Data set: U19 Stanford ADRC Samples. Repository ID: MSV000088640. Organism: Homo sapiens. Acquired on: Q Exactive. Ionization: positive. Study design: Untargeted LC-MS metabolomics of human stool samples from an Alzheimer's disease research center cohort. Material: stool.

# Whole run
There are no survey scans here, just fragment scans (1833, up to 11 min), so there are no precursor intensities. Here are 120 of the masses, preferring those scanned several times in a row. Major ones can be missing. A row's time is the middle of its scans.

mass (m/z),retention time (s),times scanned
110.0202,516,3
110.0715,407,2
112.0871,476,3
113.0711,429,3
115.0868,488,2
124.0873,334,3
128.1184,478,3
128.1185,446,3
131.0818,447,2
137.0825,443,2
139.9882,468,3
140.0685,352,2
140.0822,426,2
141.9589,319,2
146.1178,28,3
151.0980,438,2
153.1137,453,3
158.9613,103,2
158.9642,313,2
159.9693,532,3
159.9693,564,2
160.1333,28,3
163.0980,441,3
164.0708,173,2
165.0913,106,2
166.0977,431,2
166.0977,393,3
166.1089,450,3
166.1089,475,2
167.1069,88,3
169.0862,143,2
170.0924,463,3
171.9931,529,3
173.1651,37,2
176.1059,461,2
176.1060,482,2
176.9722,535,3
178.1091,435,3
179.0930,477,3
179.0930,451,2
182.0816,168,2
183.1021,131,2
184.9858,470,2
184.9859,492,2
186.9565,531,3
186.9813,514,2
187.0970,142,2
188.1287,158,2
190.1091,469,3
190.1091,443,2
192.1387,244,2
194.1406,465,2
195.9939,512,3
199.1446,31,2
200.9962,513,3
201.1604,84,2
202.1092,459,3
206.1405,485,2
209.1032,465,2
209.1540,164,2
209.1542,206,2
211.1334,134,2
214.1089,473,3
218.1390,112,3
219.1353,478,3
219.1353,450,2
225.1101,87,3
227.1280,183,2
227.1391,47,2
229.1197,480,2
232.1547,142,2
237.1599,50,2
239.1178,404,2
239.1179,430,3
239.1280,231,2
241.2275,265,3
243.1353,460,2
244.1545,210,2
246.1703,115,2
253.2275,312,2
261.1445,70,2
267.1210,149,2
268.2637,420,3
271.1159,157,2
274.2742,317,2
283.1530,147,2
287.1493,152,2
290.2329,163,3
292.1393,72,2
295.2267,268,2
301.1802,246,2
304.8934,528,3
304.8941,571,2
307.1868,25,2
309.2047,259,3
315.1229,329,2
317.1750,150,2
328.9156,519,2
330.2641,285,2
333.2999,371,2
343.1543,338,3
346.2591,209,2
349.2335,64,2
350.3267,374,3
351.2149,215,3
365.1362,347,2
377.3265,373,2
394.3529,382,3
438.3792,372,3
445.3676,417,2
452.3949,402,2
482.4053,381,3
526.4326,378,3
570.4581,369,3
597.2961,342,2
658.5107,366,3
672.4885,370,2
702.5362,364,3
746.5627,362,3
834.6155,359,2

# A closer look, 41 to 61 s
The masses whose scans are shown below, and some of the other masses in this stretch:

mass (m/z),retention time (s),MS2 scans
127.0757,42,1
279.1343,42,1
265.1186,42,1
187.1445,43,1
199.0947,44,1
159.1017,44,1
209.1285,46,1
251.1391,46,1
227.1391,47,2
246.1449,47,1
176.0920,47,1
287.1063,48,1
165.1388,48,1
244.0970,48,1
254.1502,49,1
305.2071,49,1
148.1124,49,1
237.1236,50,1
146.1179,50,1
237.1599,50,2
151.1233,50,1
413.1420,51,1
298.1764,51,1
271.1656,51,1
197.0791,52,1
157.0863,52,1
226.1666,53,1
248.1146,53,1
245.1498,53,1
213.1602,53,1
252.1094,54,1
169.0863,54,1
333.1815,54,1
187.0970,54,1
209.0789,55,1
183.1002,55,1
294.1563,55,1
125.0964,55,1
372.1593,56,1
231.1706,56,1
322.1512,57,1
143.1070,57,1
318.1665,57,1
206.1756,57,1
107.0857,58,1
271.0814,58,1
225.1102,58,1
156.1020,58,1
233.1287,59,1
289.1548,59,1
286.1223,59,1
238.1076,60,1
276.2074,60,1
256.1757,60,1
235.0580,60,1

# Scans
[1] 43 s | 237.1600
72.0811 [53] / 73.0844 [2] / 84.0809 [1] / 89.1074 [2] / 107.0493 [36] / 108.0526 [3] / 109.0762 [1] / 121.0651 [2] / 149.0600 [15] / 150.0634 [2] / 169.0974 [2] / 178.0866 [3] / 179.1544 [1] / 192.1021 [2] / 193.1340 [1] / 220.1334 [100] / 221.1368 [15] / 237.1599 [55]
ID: Tentatively N-(4-aminobutyl)-3-(4-hydroxyphenyl)propanimidic acid, NCCCCNC(=O)CCc1ccc(O)cc1 (C13H20N2O2, [M+H]+). Estimated probability 0.61.
Peak assignments:
- 72.0811 C4H10N+
- 107.0493 C7H7O+
- 149.0600 C9H9O2+
- 220.1334 C13H18NO2+
- 237.1599 C13H21N2O2+ (precursor)
Structure candidates for C13H20N2O2 [M+H]+, most likely first:
- 0.61 N-(4-aminobutyl)-3-(4-hydroxyphenyl)propanimidic acid, NCCCCNC(=O)CCc1ccc(O)cc1
- 0.04 N-(4-aminobutyl)-3-(2-hydroxyphenyl)propanamide, NCCCCNC(=O)CCc1ccccc1O
- 0.35 not listed

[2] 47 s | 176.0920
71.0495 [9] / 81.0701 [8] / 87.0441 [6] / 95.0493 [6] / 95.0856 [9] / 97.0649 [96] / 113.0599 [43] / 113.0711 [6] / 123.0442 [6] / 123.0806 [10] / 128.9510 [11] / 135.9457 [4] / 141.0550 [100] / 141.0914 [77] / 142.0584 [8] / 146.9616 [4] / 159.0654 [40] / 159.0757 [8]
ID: Composition C7H14NO4+; not identified further. Estimated probability 1.00.
Peak assignments:
- 71.0495 C4H7O+
- 81.0701 C6H9+
- 87.0441 C4H7O2+
- 95.0493 C6H7O+
- 97.0649 C6H9O+
- 113.0599 C6H9O2+
- 123.0442 C7H7O2+
- 141.0550 C7H9O3+
- 159.0654 C7H11O4+

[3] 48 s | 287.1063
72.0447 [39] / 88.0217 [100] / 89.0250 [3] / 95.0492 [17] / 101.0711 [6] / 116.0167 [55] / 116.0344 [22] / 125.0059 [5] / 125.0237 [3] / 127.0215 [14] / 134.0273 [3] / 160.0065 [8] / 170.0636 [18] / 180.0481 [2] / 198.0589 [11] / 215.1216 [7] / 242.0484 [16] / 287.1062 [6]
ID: Likely formula C12H18N2O4S ([M+H]+, ion C12H19N2O4S+). Estimated probability 0.83.
Peak assignments:
- 72.0447 C3H6NO+
- 88.0217 C3H6NS+
- 95.0492 C6H7O+
- 101.0711 C4H9N2O+
- 116.0167 C4H6NOS+
- 116.0344 C4H6NO3+
- 125.0059 C6H5OS+
- 127.0215 C6H7OS+
- 160.0065 C5H6NO3S+
- 170.0636 C8H12NOS+
- 198.0589 C9H12NO2S+
- 215.1216 C10H19N2OS+
- 242.0484 C10H12NO4S+
- 287.1062 C12H19N2O4S+ (precursor)
Structure candidates for C12H18N2O4S [M+H]+, most likely first:
- 0.22 CN(C)Cc1ccc(CSCCNC(=O)C(=O)O)o1 (in silico)
- 0.78 not listed

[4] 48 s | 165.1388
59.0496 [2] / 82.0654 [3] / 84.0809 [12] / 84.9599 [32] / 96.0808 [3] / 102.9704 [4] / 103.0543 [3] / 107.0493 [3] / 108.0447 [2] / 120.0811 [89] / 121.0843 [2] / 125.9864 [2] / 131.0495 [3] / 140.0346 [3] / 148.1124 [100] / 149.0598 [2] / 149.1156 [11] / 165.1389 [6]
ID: Composition C10H17N2+; not identified further. Estimated probability 0.99.
Peak assignments:
- 84.0809 C5H10N+
- 120.0811 C8H10N+
- 148.1124 C10H14N+
- 165.1389 C10H17N2+ (precursor)
Structure candidates for C10H16N2 [M+H]+, most likely first:
- 0.14 2-(1-methylpyrrol-2-yl)piperidine, Cn1cccc1C1CCCCN1
- 0.86 not listed

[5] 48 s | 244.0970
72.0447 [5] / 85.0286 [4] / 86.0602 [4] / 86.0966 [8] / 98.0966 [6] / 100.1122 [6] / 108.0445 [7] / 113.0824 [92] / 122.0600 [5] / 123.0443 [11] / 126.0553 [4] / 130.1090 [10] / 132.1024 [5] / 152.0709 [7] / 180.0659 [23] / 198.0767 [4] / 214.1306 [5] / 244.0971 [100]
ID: Composition C14H14NO3+; not identified further. A better scan would help confirm this.

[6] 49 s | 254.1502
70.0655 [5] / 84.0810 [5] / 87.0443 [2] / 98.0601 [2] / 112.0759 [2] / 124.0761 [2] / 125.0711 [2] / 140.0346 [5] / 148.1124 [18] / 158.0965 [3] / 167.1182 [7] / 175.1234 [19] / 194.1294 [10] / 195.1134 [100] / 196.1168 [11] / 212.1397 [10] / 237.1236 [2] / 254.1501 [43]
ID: Composition C12H20N3O3+; not identified further. Estimated probability 0.99. Likely class: Carboxylic acids and derivatives.
Peak assignments:
- 70.0655 C4H8N+
- 84.0810 C5H10N+
- 140.0346 C6H6NO3+
- 148.1124 C10H14N+
- 167.1182 C9H15N2O+
- 175.1234 C11H15N2+
- 194.1294 C10H16N3O+
- 195.1134 C10H15N2O2+
- 212.1397 C10H18N3O2+
- 254.1501 C12H20N3O3+ (precursor)

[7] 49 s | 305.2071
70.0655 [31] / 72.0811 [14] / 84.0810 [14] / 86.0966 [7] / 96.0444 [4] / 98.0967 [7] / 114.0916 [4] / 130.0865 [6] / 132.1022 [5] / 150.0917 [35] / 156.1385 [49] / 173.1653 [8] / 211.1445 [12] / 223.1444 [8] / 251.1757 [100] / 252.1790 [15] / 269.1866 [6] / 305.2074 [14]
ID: Ranked ion formulas (unconfirmed): C14H29N2O5+, score 0.49. Mass differences fit 3 H2O to 251.1757. Fragments with one fitting formula: 173.1653 C9H21N2O+, 156.1385 C9H18NO+, 132.1022 C6H14NO2+, 130.0865 C6H12NO2+, 98.0967 C6H12N+, 86.0966 C5H12N+, 84.0810 C5H10N+, 72.0811 C4H10N+, 70.0655 C4H8N+.

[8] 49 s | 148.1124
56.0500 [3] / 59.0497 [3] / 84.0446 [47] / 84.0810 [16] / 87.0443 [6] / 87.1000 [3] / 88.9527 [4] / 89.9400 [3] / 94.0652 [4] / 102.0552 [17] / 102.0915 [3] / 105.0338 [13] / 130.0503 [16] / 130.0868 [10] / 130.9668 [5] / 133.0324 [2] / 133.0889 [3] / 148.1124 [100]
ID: Composition C10H14N+; not identified further. Possibly formed in the source.

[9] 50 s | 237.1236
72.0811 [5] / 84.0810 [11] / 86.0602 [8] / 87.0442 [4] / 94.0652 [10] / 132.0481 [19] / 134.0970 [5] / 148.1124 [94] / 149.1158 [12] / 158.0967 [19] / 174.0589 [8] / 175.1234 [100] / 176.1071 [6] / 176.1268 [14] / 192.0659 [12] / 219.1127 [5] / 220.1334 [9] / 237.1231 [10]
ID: Composition C12H17N2O3+; not identified further. Estimated probability 1.00.
Peak assignments:
- 72.0811 C4H10N+
- 84.0810 C5H10N+
- 86.0602 C4H8NO+
- 87.0442 C4H7O2+
- 94.0652 C6H8N+
- 134.0970 C9H12N+
- 148.1124 C10H14N+
- 158.0967 C11H12N+
- 175.1234 C11H15N2+
- 176.1071 C11H14NO+
- 192.0659 C10H10NO3+
- 219.1127 C12H15N2O2+
- 237.1231 C12H17N2O3+ (precursor)
Structure candidates for C12H18N2O4 [M+H-H2O]+, most likely first:
- 0.25 pyrraline, NC(CCCCn1c(C=O)ccc1CO)C(=O)O
- 0.75 not listed

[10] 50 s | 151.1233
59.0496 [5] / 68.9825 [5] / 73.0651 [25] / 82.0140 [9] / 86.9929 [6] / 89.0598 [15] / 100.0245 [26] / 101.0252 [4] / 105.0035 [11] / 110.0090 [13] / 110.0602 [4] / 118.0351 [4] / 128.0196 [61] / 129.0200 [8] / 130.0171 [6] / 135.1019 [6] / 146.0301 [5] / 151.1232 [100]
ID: Ion formula probably C9H15N2+. Possibly formed in the source. Some main peaks are unassigned, so the spectrum may be mixed.

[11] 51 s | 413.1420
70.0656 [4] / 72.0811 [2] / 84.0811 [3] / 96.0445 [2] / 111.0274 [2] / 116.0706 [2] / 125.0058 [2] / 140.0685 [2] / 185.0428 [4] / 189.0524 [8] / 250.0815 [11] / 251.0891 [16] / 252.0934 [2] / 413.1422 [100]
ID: Mass differences fit C6H10O5 to 251.0891. Fragments with one fitting formula: 116.0706 C5H10NO2+, 96.0445 C5H6NO+, 84.0811 C5H10N+, 72.0811 C4H10N+, 70.0656 C4H8N+.

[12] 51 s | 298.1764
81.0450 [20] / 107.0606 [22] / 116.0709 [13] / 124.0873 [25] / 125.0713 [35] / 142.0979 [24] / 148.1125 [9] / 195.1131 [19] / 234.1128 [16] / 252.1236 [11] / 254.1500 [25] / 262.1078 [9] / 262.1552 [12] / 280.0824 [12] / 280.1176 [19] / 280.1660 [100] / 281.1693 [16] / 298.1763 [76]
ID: Likely formula C14H23N3O4 ([M+H]+, ion C14H24N3O4+). Estimated probability 0.86. Likely class: Fatty Acyls.
Peak assignments:
- 81.0450 C4H5N2+
- 107.0606 C6H7N2+
- 116.0709 C5H10NO2+
- 124.0873 C6H10N3+
- 125.0713 C6H9N2O+
- 142.0979 C6H12N3O+
- 148.1125 C10H14N+
- 195.1131 C10H15N2O2+
- 234.1128 C13H16NO3+
- 252.1236 C13H18NO4+
- 254.1500 C12H20N3O3+
- 262.1552 C14H20N3O2+
- 280.1660 C14H22N3O3+
- 298.1763 C14H24N3O4+ (precursor)
Structure candidates for C14H23N3O4 [M+H]+, most likely first:
- 0.20 O=C(O)CCCCCCC(=O)NC(CO)Cc1cnc[nH]1 (in silico)
- 0.80 not listed

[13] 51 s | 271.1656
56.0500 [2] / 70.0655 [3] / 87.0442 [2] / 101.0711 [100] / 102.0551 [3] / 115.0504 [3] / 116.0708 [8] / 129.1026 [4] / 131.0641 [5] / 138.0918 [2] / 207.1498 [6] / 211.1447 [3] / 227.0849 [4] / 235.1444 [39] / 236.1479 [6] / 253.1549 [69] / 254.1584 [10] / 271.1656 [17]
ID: Likely formula C13H22N2O4 ([M+H]+, ion C13H23N2O4+). Estimated probability 0.86.
Peak assignments:
- 101.0711 C4H9N2O+
- 116.0708 C5H10NO2+
- 207.1498 C12H19N2O+
- 235.1444 C13H19N2O2+
- 253.1549 C13H21N2O3+
- 271.1656 C13H23N2O4+ (precursor)

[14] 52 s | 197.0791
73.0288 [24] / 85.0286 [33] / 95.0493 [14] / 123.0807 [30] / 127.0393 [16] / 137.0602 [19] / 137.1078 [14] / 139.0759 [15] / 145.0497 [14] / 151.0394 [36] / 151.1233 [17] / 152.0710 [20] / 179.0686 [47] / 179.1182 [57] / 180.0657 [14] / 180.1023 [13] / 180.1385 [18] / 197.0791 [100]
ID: Mass differences fit H2O to 179.0686. Fragments with one fitting formula: 152.0710 C8H10NO2+, 127.0393 C6H7O3+, 123.0807 C8H11O+, 95.0493 C6H7O+, 85.0286 C4H5O2+, 73.0288 C3H5O2+.

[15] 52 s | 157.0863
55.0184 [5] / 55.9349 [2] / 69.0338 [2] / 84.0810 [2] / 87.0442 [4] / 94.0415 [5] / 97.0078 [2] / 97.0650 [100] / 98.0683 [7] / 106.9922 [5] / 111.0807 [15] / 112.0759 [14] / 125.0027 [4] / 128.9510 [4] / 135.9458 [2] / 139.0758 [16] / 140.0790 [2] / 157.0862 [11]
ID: Likely formula C8H12O3 ([M+H]+, ion C8H13O3+). Estimated probability 0.86.
Peak assignments:
- 55.0184 C3H3O+
- 87.0442 C4H7O2+
- 97.0650 C6H9O+
- 111.0807 C7H11O+
- 139.0758 C8H11O2+
- 157.0862 C8H13O3+ (precursor)
Structure candidates for C8H12O3 [M+H]+, most likely first:
- 0.14 6-(2-oxopropyl)oxan-2-one, CC(=O)CC1CCCC(=O)O1
- 0.08 5-butanoyloxolan-2-one, CCCC(=O)C1CCC(=O)O1
- 0.04 3-(3-oxobutyl)oxolan-2-one, CC(=O)CCC1CCOC1=O
- 0.74 not listed

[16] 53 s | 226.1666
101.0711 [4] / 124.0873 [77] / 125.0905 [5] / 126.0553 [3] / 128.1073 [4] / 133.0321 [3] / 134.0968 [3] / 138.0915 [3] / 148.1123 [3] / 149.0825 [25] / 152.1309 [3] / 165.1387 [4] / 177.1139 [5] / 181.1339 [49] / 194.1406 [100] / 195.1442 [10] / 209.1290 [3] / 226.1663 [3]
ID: Likely formula C10H19N5O ([M+H]+, ion C10H20N5O+). Estimated probability 0.82.
Peak assignments:
- 124.0873 C6H10N3+
- 149.0825 C7H9N4+
- 194.1406 C9H16N5+
- 226.1663 C10H20N5O+ (precursor)

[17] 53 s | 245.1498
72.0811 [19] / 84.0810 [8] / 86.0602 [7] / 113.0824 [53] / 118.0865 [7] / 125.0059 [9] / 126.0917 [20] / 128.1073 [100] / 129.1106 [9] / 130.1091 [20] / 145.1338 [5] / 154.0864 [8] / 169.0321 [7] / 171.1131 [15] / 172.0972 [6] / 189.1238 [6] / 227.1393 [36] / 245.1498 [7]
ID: Likely formula C11H20N2O4 ([M+H]+, ion C11H21N2O4+). Estimated probability 0.93.
Peak assignments:
- 72.0811 C4H10N+
- 84.0810 C5H10N+
- 86.0602 C4H8NO+
- 118.0865 C5H12NO2+
- 126.0917 C7H12NO+
- 128.1073 C7H14NO+
- 145.1338 C7H17N2O+
- 154.0864 C8H12NO2+
- 171.1131 C8H15N2O2+
- 172.0972 C8H14NO3+
- 189.1238 C8H17N2O3+
- 227.1393 C11H19N2O3+
- 245.1498 C11H21N2O4+ (precursor)
Structure candidates for C11H20N2O4 [M+H]+, most likely first:
- 0.15 CCC(=O)NCCCCNC(=O)CCC(=O)O (in silico)
- 0.04 CC(=O)NCCCCCNC(=O)CCC(=O)O (in silico)
- 0.81 not listed

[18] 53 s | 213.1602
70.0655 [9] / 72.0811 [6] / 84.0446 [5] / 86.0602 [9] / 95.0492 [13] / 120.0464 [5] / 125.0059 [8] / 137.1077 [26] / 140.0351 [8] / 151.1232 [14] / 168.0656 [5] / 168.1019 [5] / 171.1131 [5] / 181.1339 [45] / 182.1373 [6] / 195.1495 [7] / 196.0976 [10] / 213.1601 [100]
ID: Composition C11H21N2O2+; not identified further. Estimated probability 0.91.
Peak assignments:
- 70.0655 C4H8N+
- 72.0811 C4H10N+
- 84.0446 C4H6NO+
- 86.0602 C4H8NO+
- 95.0492 C6H7O+
- 137.1077 C8H13N2+
- 151.1232 C9H15N2+
- 168.1019 C9H14NO2+
- 171.1131 C8H15N2O2+
- 181.1339 C10H17N2O+
- 195.1495 C11H19N2O+
- 213.1601 C11H21N2O2+ (precursor)

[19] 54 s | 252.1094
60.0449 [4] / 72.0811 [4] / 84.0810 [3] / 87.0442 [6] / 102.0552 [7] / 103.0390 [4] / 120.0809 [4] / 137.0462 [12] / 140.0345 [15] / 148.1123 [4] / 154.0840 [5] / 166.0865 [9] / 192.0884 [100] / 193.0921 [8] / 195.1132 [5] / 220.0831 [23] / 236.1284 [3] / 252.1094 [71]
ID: Ion formula probably C10H14N5O3+. Estimated probability 0.63.
Peak assignments:
- 60.0449 C2H6NO+
- 72.0811 C4H10N+
- 87.0442 C4H7O2+
- 102.0552 C4H8NO2+
- 120.0809 C8H10N+
- 137.0462 C5H5N4O+
- 140.0345 C6H6NO3+
- 192.0884 C8H10N5O+
- 220.0831 C9H10N5O2+
- 252.1094 C10H14N5O3+ (precursor)

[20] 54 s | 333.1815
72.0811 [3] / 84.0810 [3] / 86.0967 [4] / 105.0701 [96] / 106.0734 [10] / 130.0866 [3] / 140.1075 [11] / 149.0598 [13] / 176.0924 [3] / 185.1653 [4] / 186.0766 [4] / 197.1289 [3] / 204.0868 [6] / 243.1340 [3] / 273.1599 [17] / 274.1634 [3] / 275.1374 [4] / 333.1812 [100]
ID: Ion formula probably C18H25N2O4+. Estimated probability 0.65.
Peak assignments:
- 86.0967 C5H12N+
- 105.0701 C8H9+
- 140.1075 C8H14NO+
- 149.0598 C9H9O2+
- 186.0766 C8H12NO4+
- 273.1599 C16H21N2O2+
- 333.1812 C18H25N2O4+ (precursor)

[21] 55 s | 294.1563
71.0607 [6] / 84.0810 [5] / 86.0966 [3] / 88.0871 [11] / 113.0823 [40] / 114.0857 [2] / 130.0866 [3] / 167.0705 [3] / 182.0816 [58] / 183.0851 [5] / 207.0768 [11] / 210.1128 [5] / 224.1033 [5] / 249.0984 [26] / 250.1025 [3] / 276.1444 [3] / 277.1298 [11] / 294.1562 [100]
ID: Ion formula probably C13H20N5O3+. Estimated probability 0.71.
Peak assignments:
- 71.0607 C3H7N2+
- 84.0810 C5H10N+
- 86.0966 C5H12N+
- 88.0871 C3H10N3+
- 113.0823 C4H9N4+
- 130.0866 C6H12NO2+
- 167.0705 C9H11O3+
- 182.0816 C9H12NO3+
- 207.0768 C10H11N2O3+
- 210.1128 C11H16NO3+
- 224.1033 C10H14N3O3+
- 249.0984 C11H13N4O3+
- 277.1298 C13H17N4O3+
- 294.1562 C13H20N5O3+ (precursor)

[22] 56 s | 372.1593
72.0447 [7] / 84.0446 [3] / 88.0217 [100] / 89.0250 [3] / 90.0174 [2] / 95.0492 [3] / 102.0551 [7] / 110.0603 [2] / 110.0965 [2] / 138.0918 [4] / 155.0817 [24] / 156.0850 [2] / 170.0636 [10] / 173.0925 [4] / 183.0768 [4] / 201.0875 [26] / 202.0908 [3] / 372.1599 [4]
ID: Ranked ion formulas (unconfirmed): C16H26N3O5S+, score 0.36. Fragments with one fitting formula: 155.0817 C7H11N2O2+, 102.0551 C4H8NO2+, 72.0447 C3H6NO+.

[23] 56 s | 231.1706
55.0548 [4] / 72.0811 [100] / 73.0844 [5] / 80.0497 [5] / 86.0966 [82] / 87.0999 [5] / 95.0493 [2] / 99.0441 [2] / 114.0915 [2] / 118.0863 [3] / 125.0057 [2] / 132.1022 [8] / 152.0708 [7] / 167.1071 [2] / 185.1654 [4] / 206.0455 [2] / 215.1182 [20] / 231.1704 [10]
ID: Tentative: ValylIsoleucine (C11H22N2O3, [M+H]+), CCC(C)C(NC(=O)C(N)C(C)C)C(=O)O, or a close isomer.
Peak assignments:
- 55.0548 C4H7+
- 72.0811 C4H10N+
- 86.0966 C5H12N+
- 132.1022 C6H14NO2+
- 185.1654 C10H21N2O+
- 231.1704 C11H23N2O3+ (precursor)

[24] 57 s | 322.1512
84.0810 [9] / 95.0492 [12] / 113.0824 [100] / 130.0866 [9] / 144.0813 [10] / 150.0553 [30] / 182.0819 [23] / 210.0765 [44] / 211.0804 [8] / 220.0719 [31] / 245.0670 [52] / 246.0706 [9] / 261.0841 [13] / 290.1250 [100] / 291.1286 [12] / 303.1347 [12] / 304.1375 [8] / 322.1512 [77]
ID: Ranked ion formulas (unconfirmed): C14H20N5O4+, score 0.79. The first would be C14H19N5O4 as [M+H]+. If C14H20N5O4+: fragment formulas: 290.1250 C13H16N5O3+, 245.0670 C11H9N4O3+, 220.0719 C10H10N3O3+, 210.0765 C10H12NO4+, 182.0819 C9H12NO3+, 150.0553 C8H8NO2+, 144.0813 C10H10N+, 130.0866 C6H12NO2+, 113.0824 C4H9N4+, 95.0492 C6H7O+, 84.0810 C5H10N+. Mass differences fit CH4O to 290.1250.

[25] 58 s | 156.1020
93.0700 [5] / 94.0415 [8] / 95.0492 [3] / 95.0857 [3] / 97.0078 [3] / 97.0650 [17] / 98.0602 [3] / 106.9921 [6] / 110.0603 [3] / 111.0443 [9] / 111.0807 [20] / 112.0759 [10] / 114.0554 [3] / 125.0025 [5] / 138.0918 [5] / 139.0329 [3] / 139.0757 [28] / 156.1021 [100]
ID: Composition C8H14NO2+; not identified further. Estimated probability 0.94.
Peak assignments:
- 93.0700 C7H9+
- 94.0415 C6H6O+•
- 95.0492 C6H7O+
- 95.0857 C7H11+
- 97.0650 C6H9O+
- 98.0602 C5H8NO+
- 110.0603 C6H8NO+
- 111.0443 C6H7O2+
- 111.0807 C7H11O+
- 112.0759 C6H10NO+
- 114.0554 C5H8NO2+
- 138.0918 C8H12NO+
- 139.0757 C8H11O2+
- 156.1021 C8H14NO2+ (precursor)

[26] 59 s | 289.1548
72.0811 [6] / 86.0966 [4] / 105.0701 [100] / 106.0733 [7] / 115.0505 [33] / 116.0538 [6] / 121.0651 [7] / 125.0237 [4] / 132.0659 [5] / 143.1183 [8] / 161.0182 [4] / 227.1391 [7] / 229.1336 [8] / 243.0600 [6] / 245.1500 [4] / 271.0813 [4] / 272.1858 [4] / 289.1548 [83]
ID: Ion formula probably C16H21N2O3+. Estimated probability 0.81.
Peak assignments:
- 72.0811 C4H10N+
- 86.0966 C5H12N+
- 105.0701 C8H9+
- 115.0505 C4H7N2O2+
- 121.0651 C8H9O+
- 125.0237 C6H5O3+
- 132.0659 C5H10NO3+
- 143.1183 C7H15N2O+
- 229.1336 C14H17N2O+
- 289.1548 C16H21N2O3+ (precursor)

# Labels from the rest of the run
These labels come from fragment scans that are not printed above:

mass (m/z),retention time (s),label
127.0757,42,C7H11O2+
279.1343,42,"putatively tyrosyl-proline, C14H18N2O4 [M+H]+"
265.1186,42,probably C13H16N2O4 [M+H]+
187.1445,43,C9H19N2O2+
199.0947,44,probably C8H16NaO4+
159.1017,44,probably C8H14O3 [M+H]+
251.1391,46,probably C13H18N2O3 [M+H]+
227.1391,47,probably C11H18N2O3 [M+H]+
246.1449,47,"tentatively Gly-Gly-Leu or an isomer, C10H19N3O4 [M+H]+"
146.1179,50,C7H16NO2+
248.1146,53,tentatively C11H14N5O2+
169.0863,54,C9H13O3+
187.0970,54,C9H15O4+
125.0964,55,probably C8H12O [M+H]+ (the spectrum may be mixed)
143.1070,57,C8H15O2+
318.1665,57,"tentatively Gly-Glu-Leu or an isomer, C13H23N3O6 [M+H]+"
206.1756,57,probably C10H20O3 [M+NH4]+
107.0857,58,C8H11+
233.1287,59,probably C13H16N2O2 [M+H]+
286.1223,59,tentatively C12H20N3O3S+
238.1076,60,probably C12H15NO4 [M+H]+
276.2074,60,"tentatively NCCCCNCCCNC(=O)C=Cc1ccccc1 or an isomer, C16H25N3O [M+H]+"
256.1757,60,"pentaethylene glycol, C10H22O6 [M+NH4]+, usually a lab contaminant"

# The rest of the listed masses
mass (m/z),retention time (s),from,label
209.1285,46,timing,probably [M+H-H2O]+ of the molecule that gives 227.1391 (C11H18N2O3)
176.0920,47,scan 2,C7H14NO4+
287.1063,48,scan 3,probably C12H18N2O4S [M+H]+
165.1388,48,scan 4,C10H17N2+
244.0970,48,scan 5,probably C14H14NO3+
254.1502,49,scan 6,C12H20N3O3+
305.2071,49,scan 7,unassigned
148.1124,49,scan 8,probably C10H14N+
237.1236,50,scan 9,C12H17N2O3+
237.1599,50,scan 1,"tentatively N-(4-aminobutyl)-3-(4-hydroxyphenyl)propanimidic acid, C13H20N2O2 [M+H]+"
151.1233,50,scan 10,tentatively C9H15N2+ (the spectrum may be mixed)
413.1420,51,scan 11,unassigned
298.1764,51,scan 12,probably C14H23N3O4 [M+H]+
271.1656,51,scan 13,probably C13H22N2O4 [M+H]+
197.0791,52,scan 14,unassigned
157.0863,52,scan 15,probably C8H12O3 [M+H]+
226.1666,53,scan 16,probably C10H19N5O [M+H]+
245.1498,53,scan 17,probably C11H20N2O4 [M+H]+
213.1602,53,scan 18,C11H21N2O2+
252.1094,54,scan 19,tentatively C10H14N5O3+
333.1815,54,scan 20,tentatively C18H25N2O4+
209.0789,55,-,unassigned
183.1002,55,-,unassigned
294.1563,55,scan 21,tentatively C13H20N5O3+
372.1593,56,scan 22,unassigned
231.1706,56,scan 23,"tentatively ValylIsoleucine or an isomer, C11H22N2O3 [M+H]+"
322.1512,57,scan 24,unassigned
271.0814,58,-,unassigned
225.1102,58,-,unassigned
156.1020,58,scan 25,C8H14NO2+
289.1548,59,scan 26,tentatively C16H21N2O3+
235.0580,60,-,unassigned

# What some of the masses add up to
- At 47 s, 2 masses probably come from one molecule, C11H18N2O3: 227.1391 [M+H]+ and 209.1285 [M+H-H2O]+.